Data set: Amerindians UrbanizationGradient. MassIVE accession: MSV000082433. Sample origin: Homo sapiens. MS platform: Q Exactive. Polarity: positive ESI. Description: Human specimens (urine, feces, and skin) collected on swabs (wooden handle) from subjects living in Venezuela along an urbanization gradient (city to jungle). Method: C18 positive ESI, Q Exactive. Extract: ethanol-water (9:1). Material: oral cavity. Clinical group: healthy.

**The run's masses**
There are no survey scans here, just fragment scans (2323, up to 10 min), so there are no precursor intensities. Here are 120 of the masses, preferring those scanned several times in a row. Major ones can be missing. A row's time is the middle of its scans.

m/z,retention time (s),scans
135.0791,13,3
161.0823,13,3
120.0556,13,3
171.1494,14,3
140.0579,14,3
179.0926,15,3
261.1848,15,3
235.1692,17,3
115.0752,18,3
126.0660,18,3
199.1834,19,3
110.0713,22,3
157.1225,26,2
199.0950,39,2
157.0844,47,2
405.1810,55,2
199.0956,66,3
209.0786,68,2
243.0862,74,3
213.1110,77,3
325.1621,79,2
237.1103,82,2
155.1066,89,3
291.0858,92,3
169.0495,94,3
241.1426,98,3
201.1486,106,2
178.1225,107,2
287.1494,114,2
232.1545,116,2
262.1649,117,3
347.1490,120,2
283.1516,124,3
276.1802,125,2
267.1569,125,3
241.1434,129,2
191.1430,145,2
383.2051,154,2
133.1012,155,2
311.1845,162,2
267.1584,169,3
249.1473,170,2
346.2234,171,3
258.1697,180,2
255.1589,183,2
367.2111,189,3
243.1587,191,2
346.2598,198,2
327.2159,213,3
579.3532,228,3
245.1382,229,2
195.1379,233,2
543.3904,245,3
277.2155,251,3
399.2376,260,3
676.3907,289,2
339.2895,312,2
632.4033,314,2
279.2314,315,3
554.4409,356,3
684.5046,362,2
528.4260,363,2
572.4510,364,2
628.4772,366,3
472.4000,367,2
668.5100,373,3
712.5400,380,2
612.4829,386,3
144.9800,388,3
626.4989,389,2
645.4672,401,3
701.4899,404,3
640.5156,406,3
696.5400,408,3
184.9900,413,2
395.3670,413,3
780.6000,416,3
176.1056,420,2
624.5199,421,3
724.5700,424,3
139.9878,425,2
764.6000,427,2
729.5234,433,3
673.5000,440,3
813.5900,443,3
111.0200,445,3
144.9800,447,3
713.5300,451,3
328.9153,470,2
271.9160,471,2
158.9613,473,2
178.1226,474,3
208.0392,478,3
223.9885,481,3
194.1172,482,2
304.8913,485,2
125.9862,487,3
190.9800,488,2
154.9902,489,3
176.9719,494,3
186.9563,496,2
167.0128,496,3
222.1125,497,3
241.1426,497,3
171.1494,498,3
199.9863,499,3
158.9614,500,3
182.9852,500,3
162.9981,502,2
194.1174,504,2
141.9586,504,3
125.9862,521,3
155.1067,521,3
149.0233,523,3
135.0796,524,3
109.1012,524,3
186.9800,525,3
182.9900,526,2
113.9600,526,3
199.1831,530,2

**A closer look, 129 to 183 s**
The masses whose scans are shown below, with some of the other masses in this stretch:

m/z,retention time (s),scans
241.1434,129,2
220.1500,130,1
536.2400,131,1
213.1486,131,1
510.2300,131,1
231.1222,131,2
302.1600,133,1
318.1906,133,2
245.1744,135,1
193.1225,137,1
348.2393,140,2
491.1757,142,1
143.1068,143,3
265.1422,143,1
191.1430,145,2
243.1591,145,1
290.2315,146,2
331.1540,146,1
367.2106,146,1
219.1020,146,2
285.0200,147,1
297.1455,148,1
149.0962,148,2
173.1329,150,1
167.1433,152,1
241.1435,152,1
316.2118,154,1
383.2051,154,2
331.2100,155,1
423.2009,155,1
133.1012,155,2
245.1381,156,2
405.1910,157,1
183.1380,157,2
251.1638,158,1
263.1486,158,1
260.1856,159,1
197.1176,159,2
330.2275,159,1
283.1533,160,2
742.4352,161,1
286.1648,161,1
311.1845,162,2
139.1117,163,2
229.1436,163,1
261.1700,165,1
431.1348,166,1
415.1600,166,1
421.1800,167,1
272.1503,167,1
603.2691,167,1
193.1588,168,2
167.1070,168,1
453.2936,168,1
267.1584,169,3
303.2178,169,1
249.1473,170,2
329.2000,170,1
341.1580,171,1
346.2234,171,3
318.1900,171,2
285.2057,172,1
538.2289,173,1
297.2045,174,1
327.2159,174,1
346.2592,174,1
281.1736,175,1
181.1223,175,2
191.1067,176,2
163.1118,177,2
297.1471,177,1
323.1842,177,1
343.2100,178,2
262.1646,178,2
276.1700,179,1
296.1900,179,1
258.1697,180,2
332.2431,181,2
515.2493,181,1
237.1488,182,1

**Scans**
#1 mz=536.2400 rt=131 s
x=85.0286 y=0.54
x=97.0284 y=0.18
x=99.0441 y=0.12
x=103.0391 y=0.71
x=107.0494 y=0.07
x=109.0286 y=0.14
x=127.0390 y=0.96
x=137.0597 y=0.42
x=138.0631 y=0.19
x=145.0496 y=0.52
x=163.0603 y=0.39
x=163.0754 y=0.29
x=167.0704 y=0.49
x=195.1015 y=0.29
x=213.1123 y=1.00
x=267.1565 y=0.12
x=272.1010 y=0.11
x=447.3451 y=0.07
Fragments with one fitting formula: 107.0494 C7H7O+, 103.0391 C4H7O3+, 85.0286 C4H5O2+. No formula scored well. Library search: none.

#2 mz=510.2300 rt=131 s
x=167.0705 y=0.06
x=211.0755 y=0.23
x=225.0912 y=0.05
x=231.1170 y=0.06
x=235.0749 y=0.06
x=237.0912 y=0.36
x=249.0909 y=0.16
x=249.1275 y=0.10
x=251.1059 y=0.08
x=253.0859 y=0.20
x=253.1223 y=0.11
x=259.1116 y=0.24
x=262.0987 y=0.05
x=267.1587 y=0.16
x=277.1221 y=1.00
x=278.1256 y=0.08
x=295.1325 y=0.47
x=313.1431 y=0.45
Ion C25H36NO10+, likely [M+NH4]+ of C25H32O10; structure open.
Peak formulas, by exact mass:
- m/z 167.0705 C9H11O3+
- m/z 211.0755 C14H11O2+
- m/z 225.0912 C15H13O2+
- m/z 231.1170 C18H15+
- m/z 235.0749 C16H11O2+
- m/z 237.0912 C16H13O2+
- m/z 249.0909 C17H13O2+
- m/z 249.1275 C18H17O+
- m/z 251.1059 C17H15O2+
- m/z 253.0859 C16H13O3+
- m/z 253.1223 C17H17O2+
- m/z 259.1116 C19H15O+
- m/z 267.1587 C15H23O4+
- m/z 277.1221 C19H17O2+
- m/z 313.1431 C19H21O4+

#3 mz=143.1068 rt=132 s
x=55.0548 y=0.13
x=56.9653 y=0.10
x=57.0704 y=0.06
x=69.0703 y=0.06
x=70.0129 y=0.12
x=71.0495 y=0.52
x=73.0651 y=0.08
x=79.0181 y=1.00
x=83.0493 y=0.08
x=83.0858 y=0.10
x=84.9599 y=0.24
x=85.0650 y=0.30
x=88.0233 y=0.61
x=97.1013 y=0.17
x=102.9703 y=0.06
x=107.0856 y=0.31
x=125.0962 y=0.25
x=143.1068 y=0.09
Ion C8H15O2+, likely [M+H]+ of C8H14O2; structure open. Some main peaks are unassigned, so the spectrum may be mixed.

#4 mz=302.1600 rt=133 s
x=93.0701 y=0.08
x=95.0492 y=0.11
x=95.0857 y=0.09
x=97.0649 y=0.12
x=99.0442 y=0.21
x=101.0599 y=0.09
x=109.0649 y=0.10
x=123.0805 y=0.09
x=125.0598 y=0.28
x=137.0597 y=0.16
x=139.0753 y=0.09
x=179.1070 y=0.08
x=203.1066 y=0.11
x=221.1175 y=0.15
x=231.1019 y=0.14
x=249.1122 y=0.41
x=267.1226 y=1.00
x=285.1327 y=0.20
Ion C14H24NO6+, likely [M+NH4]+ of C14H20O6; structure open.
Peak formulas, by exact mass:
- m/z 93.0701 C7H9+
- m/z 95.0492 C6H7O+
- m/z 95.0857 C7H11+
- m/z 97.0649 C6H9O+
- m/z 99.0442 C5H7O2+
- m/z 101.0599 C5H9O2+
- m/z 109.0649 C7H9O+
- m/z 125.0598 C7H9O2+
- m/z 137.0597 C8H9O2+
- m/z 139.0753 C8H11O2+
- m/z 179.1070 C11H15O2+
- m/z 203.1066 C13H15O2+
- m/z 221.1175 C13H17O3+
- m/z 231.1019 C14H15O3+
- m/z 249.1122 C14H17O4+ (loss of 2 H2O + NH3)
- m/z 267.1226 C14H19O5+ (loss of H2O + NH3)
- m/z 285.1327 C14H21O6+ (loss of NH3)

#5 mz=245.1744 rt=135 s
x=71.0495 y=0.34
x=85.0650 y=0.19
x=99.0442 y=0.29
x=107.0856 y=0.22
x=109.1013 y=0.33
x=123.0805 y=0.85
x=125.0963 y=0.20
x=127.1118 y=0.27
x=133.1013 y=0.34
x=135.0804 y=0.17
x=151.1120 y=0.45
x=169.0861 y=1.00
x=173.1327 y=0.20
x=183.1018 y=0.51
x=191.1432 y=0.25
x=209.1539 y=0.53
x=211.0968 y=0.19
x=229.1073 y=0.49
Ion C13H25O4+, likely [M+H]+ of C13H24O4; structure open.
Peak formulas, by exact mass:
- m/z 71.0495 C4H7O+
- m/z 85.0650 C5H9O+
- m/z 99.0442 C5H7O2+
- m/z 107.0856 C8H11+
- m/z 109.1013 C8H13+
- m/z 127.1118 C8H15O+
- m/z 151.1120 C10H15O+
- m/z 173.1327 C13H17+
- m/z 183.1018 C10H15O3+
- m/z 191.1432 C13H19O+ (loss of 3 H2O)
- m/z 209.1539 C13H21O2+ (loss of 2 H2O)

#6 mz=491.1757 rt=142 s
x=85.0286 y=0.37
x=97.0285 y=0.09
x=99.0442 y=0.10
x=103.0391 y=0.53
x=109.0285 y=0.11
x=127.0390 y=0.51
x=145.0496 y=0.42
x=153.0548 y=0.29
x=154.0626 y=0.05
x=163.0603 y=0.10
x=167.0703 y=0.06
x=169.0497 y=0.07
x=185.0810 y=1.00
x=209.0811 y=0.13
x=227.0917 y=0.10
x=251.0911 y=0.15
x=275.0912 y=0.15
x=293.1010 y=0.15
Ion C21H31O13+, likely [M+H]+ of C21H30O13; structure open.
Possible structures for C21H30O13 [M+H]+ (probability):
- COc1cc(OC2OC(COC(=O)CC(C)(O)CC(=O)O)C(O)C(O)C2O)cc(OC)c1OC (in silico) (0.21)
- other (0.79)
Peak formulas, by exact mass:
- m/z 85.0286 C4H5O2+
- m/z 97.0285 C5H5O2+
- m/z 99.0442 C5H7O2+
- m/z 103.0391 C4H7O3+
- m/z 109.0285 C6H5O2+
- m/z 127.0390 C6H7O3+
- m/z 145.0496 C6H9O4+
- m/z 153.0548 C8H9O3+
- m/z 163.0603 C6H11O5+
- m/z 167.0703 C9H11O3+
- m/z 169.0497 C8H9O4+
- m/z 185.0810 C9H13O4+
- m/z 209.0811 C11H13O4+
- m/z 227.0917 C11H15O5+
- m/z 251.0911 C13H15O5+
- m/z 293.1010 C15H17O6+

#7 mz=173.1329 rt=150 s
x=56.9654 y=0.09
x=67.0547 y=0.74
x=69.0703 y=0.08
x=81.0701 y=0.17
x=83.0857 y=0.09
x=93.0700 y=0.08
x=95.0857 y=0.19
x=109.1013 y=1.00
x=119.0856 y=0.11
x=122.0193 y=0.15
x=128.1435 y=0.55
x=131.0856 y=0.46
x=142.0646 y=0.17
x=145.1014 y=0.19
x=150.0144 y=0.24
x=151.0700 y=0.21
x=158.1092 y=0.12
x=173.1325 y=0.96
The ion is C13H17+.
Peak formulas, by exact mass:
- m/z 67.0547 C5H7+
- m/z 69.0703 C5H9+
- m/z 81.0701 C6H9+ (loss of C7H8)
- m/z 83.0857 C6H11+ (loss of C7H6)
- m/z 93.0700 C7H9+ (loss of C6H8)
- m/z 95.0857 C7H11+ (loss of C6H6)
- m/z 109.1013 C8H13+ (loss of C5H4)
- m/z 119.0856 C9H11+ (loss of C4H6)
- m/z 131.0856 C10H11+ (loss of C3H6)
- m/z 145.1014 C11H13+ (loss of C2H4)
- m/z 158.1092 C12H14+•
- m/z 173.1325 C13H17+ (precursor)

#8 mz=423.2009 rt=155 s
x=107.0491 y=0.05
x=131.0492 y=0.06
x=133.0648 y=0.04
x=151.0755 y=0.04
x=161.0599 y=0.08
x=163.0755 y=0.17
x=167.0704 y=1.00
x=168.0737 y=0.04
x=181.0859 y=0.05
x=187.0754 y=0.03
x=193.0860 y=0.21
[M+H]+ of C22H30O8; best candidate, uncertain: 5,5'-Dimethoxysecoisolariciresinol, COc1cc(CC(CO)C(CO)Cc2cc(OC)c(O)c(OC)c2)cc(OC)c1O.
Possible structures for C22H30O8 [M+H]+ (probability):
- 5,5'-Dimethoxysecoisolariciresinol, COc1cc(CC(CO)C(CO)Cc2cc(OC)c(O)c(OC)c2)cc(OC)c1O (0.56)
- COc1cc(CC(O)C(O)CC(O)CCc2cc(OC)c(O)c(OC)c2)ccc1O (0.04)
- other (0.40)
Peak formulas, by exact mass:
- m/z 107.0491 C7H7O+
- m/z 131.0492 C9H7O+
- m/z 133.0648 C9H9O+
- m/z 161.0599 C10H9O2+
- m/z 163.0755 C10H11O2+
- m/z 167.0704 C9H11O3+
- m/z 181.0859 C10H13O3+
- m/z 193.0860 C11H13O3+

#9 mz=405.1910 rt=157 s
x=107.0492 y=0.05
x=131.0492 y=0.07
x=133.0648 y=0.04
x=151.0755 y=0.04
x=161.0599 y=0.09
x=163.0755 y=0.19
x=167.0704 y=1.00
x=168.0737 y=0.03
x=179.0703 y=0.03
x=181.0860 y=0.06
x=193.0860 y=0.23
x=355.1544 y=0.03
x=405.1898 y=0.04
Elutes with scan 8, and together they fit one molecule, C22H30O8, as [M+H]+ there and [M+H-H2O]+ here. So this ion is probably C22H29O7+.
Peak formulas, by exact mass:
- m/z 107.0492 C7H7O+
- m/z 131.0492 C9H7O+
- m/z 151.0755 C9H11O2+
- m/z 161.0599 C10H9O2+
- m/z 163.0755 C10H11O2+
- m/z 167.0704 C9H11O3+
- m/z 181.0860 C10H13O3+
- m/z 193.0860 C11H13O3+
- m/z 405.1898 C22H29O7+ (precursor)

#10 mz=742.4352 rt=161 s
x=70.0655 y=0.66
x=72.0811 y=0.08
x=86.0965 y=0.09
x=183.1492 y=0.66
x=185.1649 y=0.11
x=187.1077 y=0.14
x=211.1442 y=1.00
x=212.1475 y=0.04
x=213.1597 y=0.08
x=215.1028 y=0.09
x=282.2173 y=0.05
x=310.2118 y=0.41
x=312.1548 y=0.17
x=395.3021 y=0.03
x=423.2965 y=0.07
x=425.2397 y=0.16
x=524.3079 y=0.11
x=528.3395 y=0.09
Ion C34H60N7O11+, likely [M+H]+ of C34H59N7O11; structure open.
Peak formulas, by exact mass:
- m/z 70.0655 C4H8N+
- m/z 72.0811 C4H10N+
- m/z 86.0965 C5H12N+
- m/z 183.1492 C10H19N2O+
- m/z 185.1649 C10H21N2O+
- m/z 187.1077 C8H15N2O3+
- m/z 211.1442 C11H19N2O2+
- m/z 213.1597 C11H21N2O2+
- m/z 215.1028 C9H15N2O4+
- m/z 282.2173 C15H28N3O2+
- m/z 310.2118 C16H28N3O3+
- m/z 312.1548 C14H22N3O5+

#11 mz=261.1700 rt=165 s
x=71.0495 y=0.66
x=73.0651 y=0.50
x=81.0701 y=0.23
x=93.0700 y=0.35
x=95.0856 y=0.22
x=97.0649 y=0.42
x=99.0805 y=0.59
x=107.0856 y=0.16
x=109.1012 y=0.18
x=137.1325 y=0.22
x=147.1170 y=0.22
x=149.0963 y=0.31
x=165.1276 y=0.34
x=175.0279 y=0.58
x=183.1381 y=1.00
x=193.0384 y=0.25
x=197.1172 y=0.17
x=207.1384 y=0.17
Ion C13H25O5+, likely [M+H]+ of C13H24O5; structure open.
Peak formulas, by exact mass:
- m/z 71.0495 C4H7O+
- m/z 73.0651 C4H9O+
- m/z 81.0701 C6H9+
- m/z 93.0700 C7H9+
- m/z 95.0856 C7H11+
- m/z 97.0649 C6H9O+
- m/z 99.0805 C6H11O+
- m/z 107.0856 C8H11+
- m/z 109.1012 C8H13+
- m/z 137.1325 C10H17+
- m/z 147.1170 C11H15+
- m/z 165.1276 C11H17O+
- m/z 183.1381 C11H19O2+ (loss of C2H6O3)
- m/z 197.1172 C11H17O3+
- m/z 207.1384 C13H19O2+ (loss of 3 H2O)

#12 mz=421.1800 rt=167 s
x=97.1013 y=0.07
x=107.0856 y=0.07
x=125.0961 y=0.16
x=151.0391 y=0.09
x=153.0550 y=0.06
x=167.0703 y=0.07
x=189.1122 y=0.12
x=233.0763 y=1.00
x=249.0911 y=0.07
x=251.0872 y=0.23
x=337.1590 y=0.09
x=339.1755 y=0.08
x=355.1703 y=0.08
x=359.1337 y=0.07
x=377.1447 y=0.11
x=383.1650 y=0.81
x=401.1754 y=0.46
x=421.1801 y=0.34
Losses from the precursor: HF to 401.1754. Fragments with one fitting formula: 153.0550 C8H9O3+, 107.0856 C8H11+, 97.1013 C7H13+. No formula scored well. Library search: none.

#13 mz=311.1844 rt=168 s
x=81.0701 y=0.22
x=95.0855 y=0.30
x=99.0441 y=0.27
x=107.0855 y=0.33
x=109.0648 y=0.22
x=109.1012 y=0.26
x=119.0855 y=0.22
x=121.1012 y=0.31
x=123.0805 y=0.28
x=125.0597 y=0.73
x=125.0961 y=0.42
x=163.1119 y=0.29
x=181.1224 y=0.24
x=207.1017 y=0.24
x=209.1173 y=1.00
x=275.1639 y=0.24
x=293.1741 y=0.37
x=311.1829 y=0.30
Tentative composition C17H27O5+. A better scan would help confirm this.
Peak formulas, by exact mass:
- m/z 81.0701 C6H9+
- m/z 95.0855 C7H11+
- m/z 99.0441 C5H7O2+
- m/z 107.0855 C8H11+
- m/z 109.0648 C7H9O+
- m/z 109.1012 C8H13+
- m/z 119.0855 C9H11+
- m/z 125.0597 C7H9O2+
- m/z 163.1119 C11H15O+
- m/z 181.1224 C11H17O2+
- m/z 207.1017 C12H15O3+
- m/z 209.1173 C12H17O3+
- m/z 275.1639 C17H23O3+ (loss of 2 H2O)
- m/z 293.1741 C17H25O4+ (loss of H2O)
- m/z 311.1829 C17H27O5+ (precursor)

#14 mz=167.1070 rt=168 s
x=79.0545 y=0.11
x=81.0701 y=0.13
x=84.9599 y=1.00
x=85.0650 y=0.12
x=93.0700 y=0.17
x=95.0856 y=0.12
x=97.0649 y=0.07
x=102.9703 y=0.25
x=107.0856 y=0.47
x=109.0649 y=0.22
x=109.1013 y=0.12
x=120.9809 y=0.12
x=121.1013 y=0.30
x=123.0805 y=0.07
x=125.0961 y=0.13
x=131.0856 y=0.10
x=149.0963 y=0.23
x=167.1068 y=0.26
Ion C10H15O2+, likely [M+H]+ of C10H14O2; structure open.
Peak formulas, by exact mass:
- m/z 79.0545 C6H7+ (loss of C4H8O2)
- m/z 81.0701 C6H9+ (loss of C4H6O2)
- m/z 85.0650 C5H9O+ (loss of C5H6O)
- m/z 93.0700 C7H9+ (loss of C3H6O2)
- m/z 95.0856 C7H11+ (loss of C3H4O2)
- m/z 97.0649 C6H9O+ (loss of C4H6O)
- m/z 107.0856 C8H11+ (loss of C2H4O2)
- m/z 109.0649 C7H9O+ (loss of C3H6O)
- m/z 109.1013 C8H13+ (loss of C2H2O2)
- m/z 131.0856 C10H11+ (loss of 2 H2O)
- m/z 167.1068 C10H15O2+ (precursor)

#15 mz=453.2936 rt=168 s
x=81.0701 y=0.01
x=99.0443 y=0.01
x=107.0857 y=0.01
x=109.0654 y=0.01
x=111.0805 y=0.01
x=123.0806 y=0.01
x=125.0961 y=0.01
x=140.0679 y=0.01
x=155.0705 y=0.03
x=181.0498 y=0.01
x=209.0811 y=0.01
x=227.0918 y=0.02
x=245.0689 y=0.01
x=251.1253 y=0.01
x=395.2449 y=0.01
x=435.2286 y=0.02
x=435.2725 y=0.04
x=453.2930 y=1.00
Fragments with one fitting formula: 109.0654 C7H9O+, 107.0857 C8H11+, 99.0443 C5H7O2+, 81.0701 C6H9+. No formula scored well. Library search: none.

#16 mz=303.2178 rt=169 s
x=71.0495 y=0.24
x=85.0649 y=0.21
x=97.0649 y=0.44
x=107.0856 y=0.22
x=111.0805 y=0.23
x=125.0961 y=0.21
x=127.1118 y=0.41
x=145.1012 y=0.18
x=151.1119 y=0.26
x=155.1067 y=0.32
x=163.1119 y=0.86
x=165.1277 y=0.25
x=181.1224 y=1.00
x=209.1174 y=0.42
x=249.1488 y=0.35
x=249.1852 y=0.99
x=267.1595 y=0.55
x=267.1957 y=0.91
Ion C16H31O5+, likely [M+H]+ of C16H30O5; structure open.
Peak formulas, by exact mass:
- m/z 71.0495 C4H7O+
- m/z 85.0649 C5H9O+
- m/z 97.0649 C6H9O+
- m/z 107.0856 C8H11+
- m/z 111.0805 C7H11O+
- m/z 127.1118 C8H15O+
- m/z 145.1012 C11H13+
- m/z 151.1119 C10H15O+
- m/z 155.1067 C9H15O2+
- m/z 163.1119 C11H15O+
- m/z 165.1277 C11H17O+
- m/z 249.1852 C16H25O2+ (loss of 3 H2O)
- m/z 267.1957 C16H27O3+ (loss of 2 H2O)

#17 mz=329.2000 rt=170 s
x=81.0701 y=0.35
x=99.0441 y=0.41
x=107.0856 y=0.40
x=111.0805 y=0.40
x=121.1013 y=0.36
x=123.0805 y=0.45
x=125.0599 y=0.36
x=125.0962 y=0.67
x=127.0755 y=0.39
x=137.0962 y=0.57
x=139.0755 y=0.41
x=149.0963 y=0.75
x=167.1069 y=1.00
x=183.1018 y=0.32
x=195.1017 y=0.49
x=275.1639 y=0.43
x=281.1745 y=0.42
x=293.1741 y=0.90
Fragments with one fitting formula: 107.0856 C8H11+, 81.0701 C6H9+. No formula scored well. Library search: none.

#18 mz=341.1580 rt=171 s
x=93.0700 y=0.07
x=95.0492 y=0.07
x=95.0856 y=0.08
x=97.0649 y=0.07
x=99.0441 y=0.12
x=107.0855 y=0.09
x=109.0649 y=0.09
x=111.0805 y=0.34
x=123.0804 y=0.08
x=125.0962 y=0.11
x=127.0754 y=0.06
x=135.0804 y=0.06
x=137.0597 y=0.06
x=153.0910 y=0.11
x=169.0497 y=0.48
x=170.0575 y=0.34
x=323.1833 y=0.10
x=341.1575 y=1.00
Ion C15H26NaO7+, likely [M+Na]+ of C15H26O7; structure open. Another ion of the same compound would help confirm this.
Peak formulas, by exact mass:
- m/z 93.0700 C7H9+
- m/z 95.0492 C6H7O+
- m/z 95.0856 C7H11+
- m/z 97.0649 C6H9O+
- m/z 99.0441 C5H7O2+
- m/z 107.0855 C8H11+
- m/z 109.0649 C7H9O+
- m/z 111.0805 C7H11O+
- m/z 127.0754 C7H11O2+
- m/z 137.0597 C8H9O2+
- m/z 169.0497 C8H9O4+
- m/z 170.0575 C8H10O4+•
- m/z 341.1575 C15H26NaO7+ (precursor)

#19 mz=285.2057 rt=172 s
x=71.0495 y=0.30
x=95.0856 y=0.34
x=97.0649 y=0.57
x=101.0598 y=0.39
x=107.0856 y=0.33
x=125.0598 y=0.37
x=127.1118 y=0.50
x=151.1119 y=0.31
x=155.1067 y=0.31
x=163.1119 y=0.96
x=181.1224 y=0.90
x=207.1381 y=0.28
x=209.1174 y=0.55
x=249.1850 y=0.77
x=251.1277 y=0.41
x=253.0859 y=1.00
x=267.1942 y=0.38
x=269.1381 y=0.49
Appears at about the same time as scan 16, and the two masses fit one molecule, C16H30O5, as [M+H]+ there and [M+H-H2O]+ here. The ion is then C16H29O4+.
Peak formulas, by exact mass:
- m/z 71.0495 C4H7O+
- m/z 95.0856 C7H11+
- m/z 97.0649 C6H9O+
- m/z 101.0598 C5H9O2+
- m/z 107.0856 C8H11+
- m/z 125.0598 C7H9O2+
- m/z 127.1118 C8H15O+
- m/z 151.1119 C10H15O+
- m/z 155.1067 C9H15O2+
- m/z 181.1224 C11H17O2+
- m/z 207.1381 C13H19O2+
- m/z 249.1850 C16H25O2+ (loss of 2 H2O)
- m/z 267.1942 C16H27O3+ (loss of H2O)

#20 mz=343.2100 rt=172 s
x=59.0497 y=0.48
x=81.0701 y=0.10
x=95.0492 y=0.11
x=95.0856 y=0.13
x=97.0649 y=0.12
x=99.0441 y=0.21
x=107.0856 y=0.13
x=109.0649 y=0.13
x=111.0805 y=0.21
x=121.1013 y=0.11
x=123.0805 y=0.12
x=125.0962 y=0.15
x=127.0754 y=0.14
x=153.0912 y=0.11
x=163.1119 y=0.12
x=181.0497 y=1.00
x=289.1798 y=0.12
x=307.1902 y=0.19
Ion C18H31O6+, likely [M+H]+ of C18H30O6; structure open.
Peak formulas, by exact mass:
- m/z 59.0497 C3H7O+
- m/z 81.0701 C6H9+
- m/z 95.0492 C6H7O+
- m/z 95.0856 C7H11+
- m/z 97.0649 C6H9O+
- m/z 99.0441 C5H7O2+
- m/z 107.0856 C8H11+
- m/z 109.0649 C7H9O+
- m/z 111.0805 C7H11O+
- m/z 127.0754 C7H11O2+
- m/z 163.1119 C11H15O+
- m/z 181.0497 C9H9O4+
- m/z 289.1798 C18H25O3+ (loss of 3 H2O)
- m/z 307.1902 C18H27O4+ (loss of 2 H2O)

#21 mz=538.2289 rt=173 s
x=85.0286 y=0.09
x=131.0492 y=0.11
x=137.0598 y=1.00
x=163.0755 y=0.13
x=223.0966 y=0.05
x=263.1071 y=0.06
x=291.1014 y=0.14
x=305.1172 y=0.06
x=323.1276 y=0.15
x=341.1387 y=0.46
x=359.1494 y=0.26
[M+NH4]+ of C26H32O11; a weak lead is Matairesinoside, COc1cc(CC2COC(=O)C2Cc2ccc(OC3OC(CO)C(O)C(O)C3O)c(OC)c2)ccc1O or something close to it. Class: Lignan glycosides.
Peak formulas, by exact mass:
- m/z 85.0286 C4H5O2+
- m/z 131.0492 C9H7O+
- m/z 137.0598 C8H9O2+
- m/z 163.0755 C10H11O2+
- m/z 223.0966 C12H15O4+
- m/z 263.1071 C18H15O2+
- m/z 291.1014 C19H15O3+
- m/z 341.1387 C20H21O5+
- m/z 359.1494 C20H23O6+

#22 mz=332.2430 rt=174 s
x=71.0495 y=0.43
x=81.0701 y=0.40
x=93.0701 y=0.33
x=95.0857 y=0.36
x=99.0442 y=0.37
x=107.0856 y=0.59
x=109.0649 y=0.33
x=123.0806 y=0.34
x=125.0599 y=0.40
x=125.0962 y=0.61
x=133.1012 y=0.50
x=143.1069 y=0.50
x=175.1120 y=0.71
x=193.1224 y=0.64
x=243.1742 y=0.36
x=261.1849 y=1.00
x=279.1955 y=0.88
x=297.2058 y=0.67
Ion C17H34NO5+, likely [M+NH4]+ of C17H30O5; structure open.
Peak formulas, by exact mass:
- m/z 71.0495 C4H7O+
- m/z 81.0701 C6H9+
- m/z 93.0701 C7H9+
- m/z 95.0857 C7H11+
- m/z 99.0442 C5H7O2+
- m/z 107.0856 C8H11+
- m/z 109.0649 C7H9O+
- m/z 125.0599 C7H9O2+
- m/z 143.1069 C8H15O2+
- m/z 175.1120 C12H15O+
- m/z 243.1742 C17H23O+
- m/z 261.1849 C17H25O2+
- m/z 279.1955 C17H27O3+ (loss of 2 H2O + NH3)
- m/z 297.2058 C17H29O4+ (loss of H2O + NH3)

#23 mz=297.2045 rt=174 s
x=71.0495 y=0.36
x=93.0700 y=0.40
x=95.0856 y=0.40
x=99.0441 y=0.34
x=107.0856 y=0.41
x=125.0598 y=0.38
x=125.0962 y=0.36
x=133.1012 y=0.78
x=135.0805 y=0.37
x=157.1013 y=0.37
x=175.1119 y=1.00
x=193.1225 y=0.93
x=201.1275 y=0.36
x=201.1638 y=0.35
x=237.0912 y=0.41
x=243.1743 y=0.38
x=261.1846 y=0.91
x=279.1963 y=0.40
Tentative composition C17H29O4+.
Peak formulas, by exact mass:
- m/z 71.0495 C4H7O+
- m/z 93.0700 C7H9+
- m/z 95.0856 C7H11+
- m/z 99.0441 C5H7O2+
- m/z 107.0856 C8H11+
- m/z 125.0598 C7H9O2+
- m/z 157.1013 C12H13+
- m/z 193.1225 C12H17O2+
- m/z 201.1275 C14H17O+
- m/z 201.1638 C15H21+
- m/z 243.1743 C17H23O+ (loss of 3 H2O)
- m/z 261.1846 C17H25O2+ (loss of 2 H2O)
- m/z 279.1963 C17H27O3+ (loss of H2O)

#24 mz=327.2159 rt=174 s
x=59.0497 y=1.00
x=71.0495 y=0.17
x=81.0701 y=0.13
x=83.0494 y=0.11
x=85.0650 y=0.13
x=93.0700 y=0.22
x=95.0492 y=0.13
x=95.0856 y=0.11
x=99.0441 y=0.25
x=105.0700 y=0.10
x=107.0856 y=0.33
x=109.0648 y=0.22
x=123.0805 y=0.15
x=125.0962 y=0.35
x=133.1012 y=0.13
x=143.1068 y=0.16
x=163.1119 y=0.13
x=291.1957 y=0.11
Ion C18H31O5+, likely [M+H]+ of C18H30O5; structure open.
Peak formulas, by exact mass:
- m/z 59.0497 C3H7O+
- m/z 71.0495 C4H7O+
- m/z 81.0701 C6H9+
- m/z 83.0494 C5H7O+
- m/z 85.0650 C5H9O+
- m/z 93.0700 C7H9+
- m/z 95.0492 C6H7O+
- m/z 95.0856 C7H11+
- m/z 99.0441 C5H7O2+
- m/z 105.0700 C8H9+
- m/z 107.0856 C8H11+
- m/z 109.0648 C7H9O+
- m/z 143.1068 C8H15O2+
- m/z 163.1119 C11H15O+
- m/z 291.1957 C18H27O3+ (loss of 2 H2O)

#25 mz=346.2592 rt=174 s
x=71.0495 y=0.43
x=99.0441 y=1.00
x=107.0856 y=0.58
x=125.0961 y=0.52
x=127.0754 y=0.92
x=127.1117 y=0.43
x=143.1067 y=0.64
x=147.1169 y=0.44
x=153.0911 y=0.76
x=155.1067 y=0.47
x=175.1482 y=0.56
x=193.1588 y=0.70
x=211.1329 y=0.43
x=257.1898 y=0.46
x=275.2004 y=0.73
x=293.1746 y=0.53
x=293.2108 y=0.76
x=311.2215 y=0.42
Ion C18H36NO5+, likely [M+NH4]+ of C18H32O5; structure open.
Peak formulas, by exact mass:
- m/z 71.0495 C4H7O+
- m/z 99.0441 C5H7O2+
- m/z 107.0856 C8H11+
- m/z 127.0754 C7H11O2+
- m/z 127.1117 C8H15O+
- m/z 143.1067 C8H15O2+
- m/z 147.1169 C11H15+
- m/z 155.1067 C9H15O2+
- m/z 175.1482 C13H19+
- m/z 257.1898 C18H25O+
- m/z 275.2004 C18H27O2+
- m/z 293.2108 C18H29O3+ (loss of 2 H2O + NH3)
- m/z 311.2215 C18H31O4+ (loss of H2O + NH3)

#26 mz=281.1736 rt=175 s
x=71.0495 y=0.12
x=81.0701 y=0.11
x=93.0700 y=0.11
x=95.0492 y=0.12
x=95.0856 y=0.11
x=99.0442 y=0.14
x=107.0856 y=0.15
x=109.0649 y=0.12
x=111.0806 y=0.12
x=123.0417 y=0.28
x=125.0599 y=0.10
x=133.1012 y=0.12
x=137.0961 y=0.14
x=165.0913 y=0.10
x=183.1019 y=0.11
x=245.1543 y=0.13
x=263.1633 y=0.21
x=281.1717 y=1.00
Losses from the precursor: H2O to 263.1633. Fragments with one fitting formula: 107.0856 C8H11+, 95.0856 C7H11+, 93.0700 C7H9+, 81.0701 C6H9+, 71.0495 C4H7O+. No formula scored well. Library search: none.

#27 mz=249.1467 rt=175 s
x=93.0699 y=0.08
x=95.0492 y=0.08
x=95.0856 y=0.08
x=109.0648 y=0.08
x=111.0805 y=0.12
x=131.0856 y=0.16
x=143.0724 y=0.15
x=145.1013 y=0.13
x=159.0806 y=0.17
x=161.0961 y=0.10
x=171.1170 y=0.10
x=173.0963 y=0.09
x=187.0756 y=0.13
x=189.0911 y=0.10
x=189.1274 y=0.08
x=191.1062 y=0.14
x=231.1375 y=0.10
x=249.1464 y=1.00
Ion C13H22NaO3+, likely [M+Na]+ of C13H22O3; structure open. Another ion of the same compound would help confirm this.
Peak formulas, by exact mass:
- m/z 93.0699 C7H9+
- m/z 95.0492 C6H7O+
- m/z 95.0856 C7H11+
- m/z 109.0648 C7H9O+
- m/z 111.0805 C7H11O+
- m/z 131.0856 C10H11+
- m/z 145.1013 C11H13+
- m/z 161.0961 C11H13O+
- m/z 171.1170 C13H15+
- m/z 189.1274 C13H17O+
- m/z 249.1464 C13H22NaO3+ (precursor)

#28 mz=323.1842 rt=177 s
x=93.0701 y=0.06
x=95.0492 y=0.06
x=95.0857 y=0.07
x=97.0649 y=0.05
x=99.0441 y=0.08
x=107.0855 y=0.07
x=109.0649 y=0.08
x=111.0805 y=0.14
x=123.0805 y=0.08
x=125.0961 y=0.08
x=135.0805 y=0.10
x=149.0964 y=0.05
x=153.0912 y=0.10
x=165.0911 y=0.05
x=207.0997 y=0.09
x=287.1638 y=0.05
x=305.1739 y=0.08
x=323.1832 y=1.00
Losses from the precursor: H2O to 305.1739, 2 H2O to 287.1638. Candidate ion formulas, none certain: C18H27O5+ 0.88. Under C18H27O5+: assigned product ions: 305.1739 C18H25O4+, 287.1638 C18H23O3+, 165.0911 C10H13O2+, 111.0805 C7H11O+, 109.0649 C7H9O+, 107.0855 C8H11+, 99.0441 C5H7O2+, 97.0649 C6H9O+, 95.0857 C7H11+, 95.0492 C6H7O+, 93.0701 C7H9+. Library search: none. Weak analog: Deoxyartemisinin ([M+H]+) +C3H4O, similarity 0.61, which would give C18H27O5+.

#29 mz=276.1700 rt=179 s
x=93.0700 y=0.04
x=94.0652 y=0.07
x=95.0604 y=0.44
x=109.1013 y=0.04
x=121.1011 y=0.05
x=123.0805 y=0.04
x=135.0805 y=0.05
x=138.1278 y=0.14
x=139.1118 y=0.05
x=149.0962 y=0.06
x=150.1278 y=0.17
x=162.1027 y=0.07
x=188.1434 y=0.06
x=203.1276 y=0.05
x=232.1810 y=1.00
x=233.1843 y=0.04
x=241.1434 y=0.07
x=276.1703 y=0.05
The ion is C15H22N3O2+.
Possible structures for C15H21N3O2 [M+H]+ (probability):
- CCCCCc1cccn1C(Cc1cnc[nH]1)C(=O)O (in silico) (0.12)
- other (0.88)
Peak formulas, by exact mass:
- m/z 93.0700 C7H9+
- m/z 94.0652 C6H8N+
- m/z 95.0604 C5H7N2+
- m/z 138.1278 C9H16N+
- m/z 139.1118 C9H15O+
- m/z 150.1278 C10H16N+
- m/z 162.1027 C9H12N3+
- m/z 188.1434 C13H18N+ (loss of C2H4N2O2)
- m/z 232.1810 C14H22N3+ (loss of CO2)
- m/z 276.1703 C15H22N3O2+ (precursor)

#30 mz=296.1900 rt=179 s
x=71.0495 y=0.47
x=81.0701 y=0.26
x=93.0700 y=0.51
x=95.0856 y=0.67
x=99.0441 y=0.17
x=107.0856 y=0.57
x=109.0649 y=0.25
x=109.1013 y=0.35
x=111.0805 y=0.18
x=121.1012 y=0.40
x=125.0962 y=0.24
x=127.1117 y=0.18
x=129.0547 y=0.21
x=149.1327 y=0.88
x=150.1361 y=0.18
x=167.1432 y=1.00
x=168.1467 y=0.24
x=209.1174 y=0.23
Fragments with one fitting formula: 149.1327 C11H17+, 109.1013 C8H13+, 107.0856 C8H11+, 95.0856 C7H11+, 93.0700 C7H9+, 81.0701 C6H9+, 71.0495 C4H7O+. Candidate ion formulas, none certain: C13H30NO4S+ 0.12. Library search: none.

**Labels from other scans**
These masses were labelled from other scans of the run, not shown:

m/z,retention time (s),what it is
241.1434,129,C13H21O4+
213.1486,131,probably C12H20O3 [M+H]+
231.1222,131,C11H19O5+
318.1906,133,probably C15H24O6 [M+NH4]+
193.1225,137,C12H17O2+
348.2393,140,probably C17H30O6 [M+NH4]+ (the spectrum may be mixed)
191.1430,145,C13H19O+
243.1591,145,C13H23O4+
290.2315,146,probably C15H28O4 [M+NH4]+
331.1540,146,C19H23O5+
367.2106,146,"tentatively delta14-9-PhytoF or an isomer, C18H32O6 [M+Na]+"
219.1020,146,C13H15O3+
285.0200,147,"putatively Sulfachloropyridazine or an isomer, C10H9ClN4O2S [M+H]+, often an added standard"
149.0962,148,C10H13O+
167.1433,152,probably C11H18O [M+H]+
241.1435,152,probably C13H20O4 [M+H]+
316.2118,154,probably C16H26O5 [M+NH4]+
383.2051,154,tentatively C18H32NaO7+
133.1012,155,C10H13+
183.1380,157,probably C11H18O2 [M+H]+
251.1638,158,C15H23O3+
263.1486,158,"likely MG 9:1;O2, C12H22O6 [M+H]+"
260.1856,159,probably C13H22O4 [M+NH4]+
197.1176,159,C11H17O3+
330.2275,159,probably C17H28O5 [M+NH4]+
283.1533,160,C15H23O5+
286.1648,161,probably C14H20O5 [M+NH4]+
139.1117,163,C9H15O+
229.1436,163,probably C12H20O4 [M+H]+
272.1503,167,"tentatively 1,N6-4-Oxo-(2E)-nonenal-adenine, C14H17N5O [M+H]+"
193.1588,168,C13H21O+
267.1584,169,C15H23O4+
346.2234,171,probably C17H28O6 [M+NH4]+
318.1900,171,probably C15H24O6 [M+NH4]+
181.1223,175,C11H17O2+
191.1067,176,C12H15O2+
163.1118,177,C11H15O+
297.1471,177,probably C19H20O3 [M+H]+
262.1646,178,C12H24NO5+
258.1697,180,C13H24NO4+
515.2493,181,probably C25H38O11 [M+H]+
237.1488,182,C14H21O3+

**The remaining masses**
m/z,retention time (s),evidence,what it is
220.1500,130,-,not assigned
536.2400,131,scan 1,not assigned
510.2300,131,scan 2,probably C25H32O10 [M+NH4]+
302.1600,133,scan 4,probably C14H20O6 [M+NH4]+
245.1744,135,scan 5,probably C13H24O4 [M+H]+
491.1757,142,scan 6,probably C21H30O13 [M+H]+
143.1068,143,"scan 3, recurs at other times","probably C8H14O2 [M+H]+ (the spectrum may be mixed) (perhaps background, or a peak's tail)"
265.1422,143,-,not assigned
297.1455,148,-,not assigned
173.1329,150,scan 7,C13H17+
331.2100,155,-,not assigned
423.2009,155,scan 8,"tentatively 5,5'-Dimethoxysecoisolariciresinol, C22H30O8 [M+H]+"
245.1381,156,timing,probably [M+H-H2O]+ of the molecule that gives 263.1486 (likely MG 9:1;O2)
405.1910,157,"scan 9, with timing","probably [M+H-H2O]+ of the molecule that gives 423.2009 (tentatively 5,5'-Dimethoxysecoisolariciresinol)"
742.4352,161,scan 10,probably C34H59N7O11 [M+H]+
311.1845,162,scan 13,tentatively C17H27O5+
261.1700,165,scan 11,probably C13H24O5 [M+H]+
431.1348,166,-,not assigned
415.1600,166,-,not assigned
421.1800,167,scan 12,not assigned
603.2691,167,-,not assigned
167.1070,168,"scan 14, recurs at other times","probably C10H14O2 [M+H]+ (perhaps background, or a peak's tail)"
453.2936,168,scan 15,not assigned
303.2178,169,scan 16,probably C16H30O5 [M+H]+
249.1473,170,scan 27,probably C13H22O3 [M+Na]+
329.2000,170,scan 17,not assigned
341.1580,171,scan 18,probably C15H26O7 [M+Na]+
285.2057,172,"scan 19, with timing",probably [M+H-H2O]+ of the molecule that gives 303.2178 (C16H30O5)
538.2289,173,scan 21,"tentatively Matairesinoside or an isomer, C26H32O11 [M+NH4]+"
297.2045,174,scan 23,tentatively C17H29O4+
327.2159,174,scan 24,probably C18H30O5 [M+H]+
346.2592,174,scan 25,probably C18H32O5 [M+NH4]+
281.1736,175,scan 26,not assigned
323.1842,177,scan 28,not assigned
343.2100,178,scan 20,probably C18H30O6 [M+H]+
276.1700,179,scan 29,C15H22N3O2+
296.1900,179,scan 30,not assigned
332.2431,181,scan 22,probably C17H30O5 [M+NH4]+

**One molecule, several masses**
- At 155 s, 2 masses probably come from one molecule, tentatively 5,5'-Dimethoxysecoisolariciresinol (C22H30O8): 423.2009 [M+H]+ and 405.1910 [M+H-H2O]+.
- At 158 s, 2 masses probably come from one molecule, likely MG 9:1;O2 (C12H22O6): 263.1486 [M+H]+ and 245.1381 [M+H-H2O]+.
- At 169 s, 2 masses probably come from one molecule, C16H30O5: 303.2178 [M+H]+ and 285.2057 [M+H-H2O]+.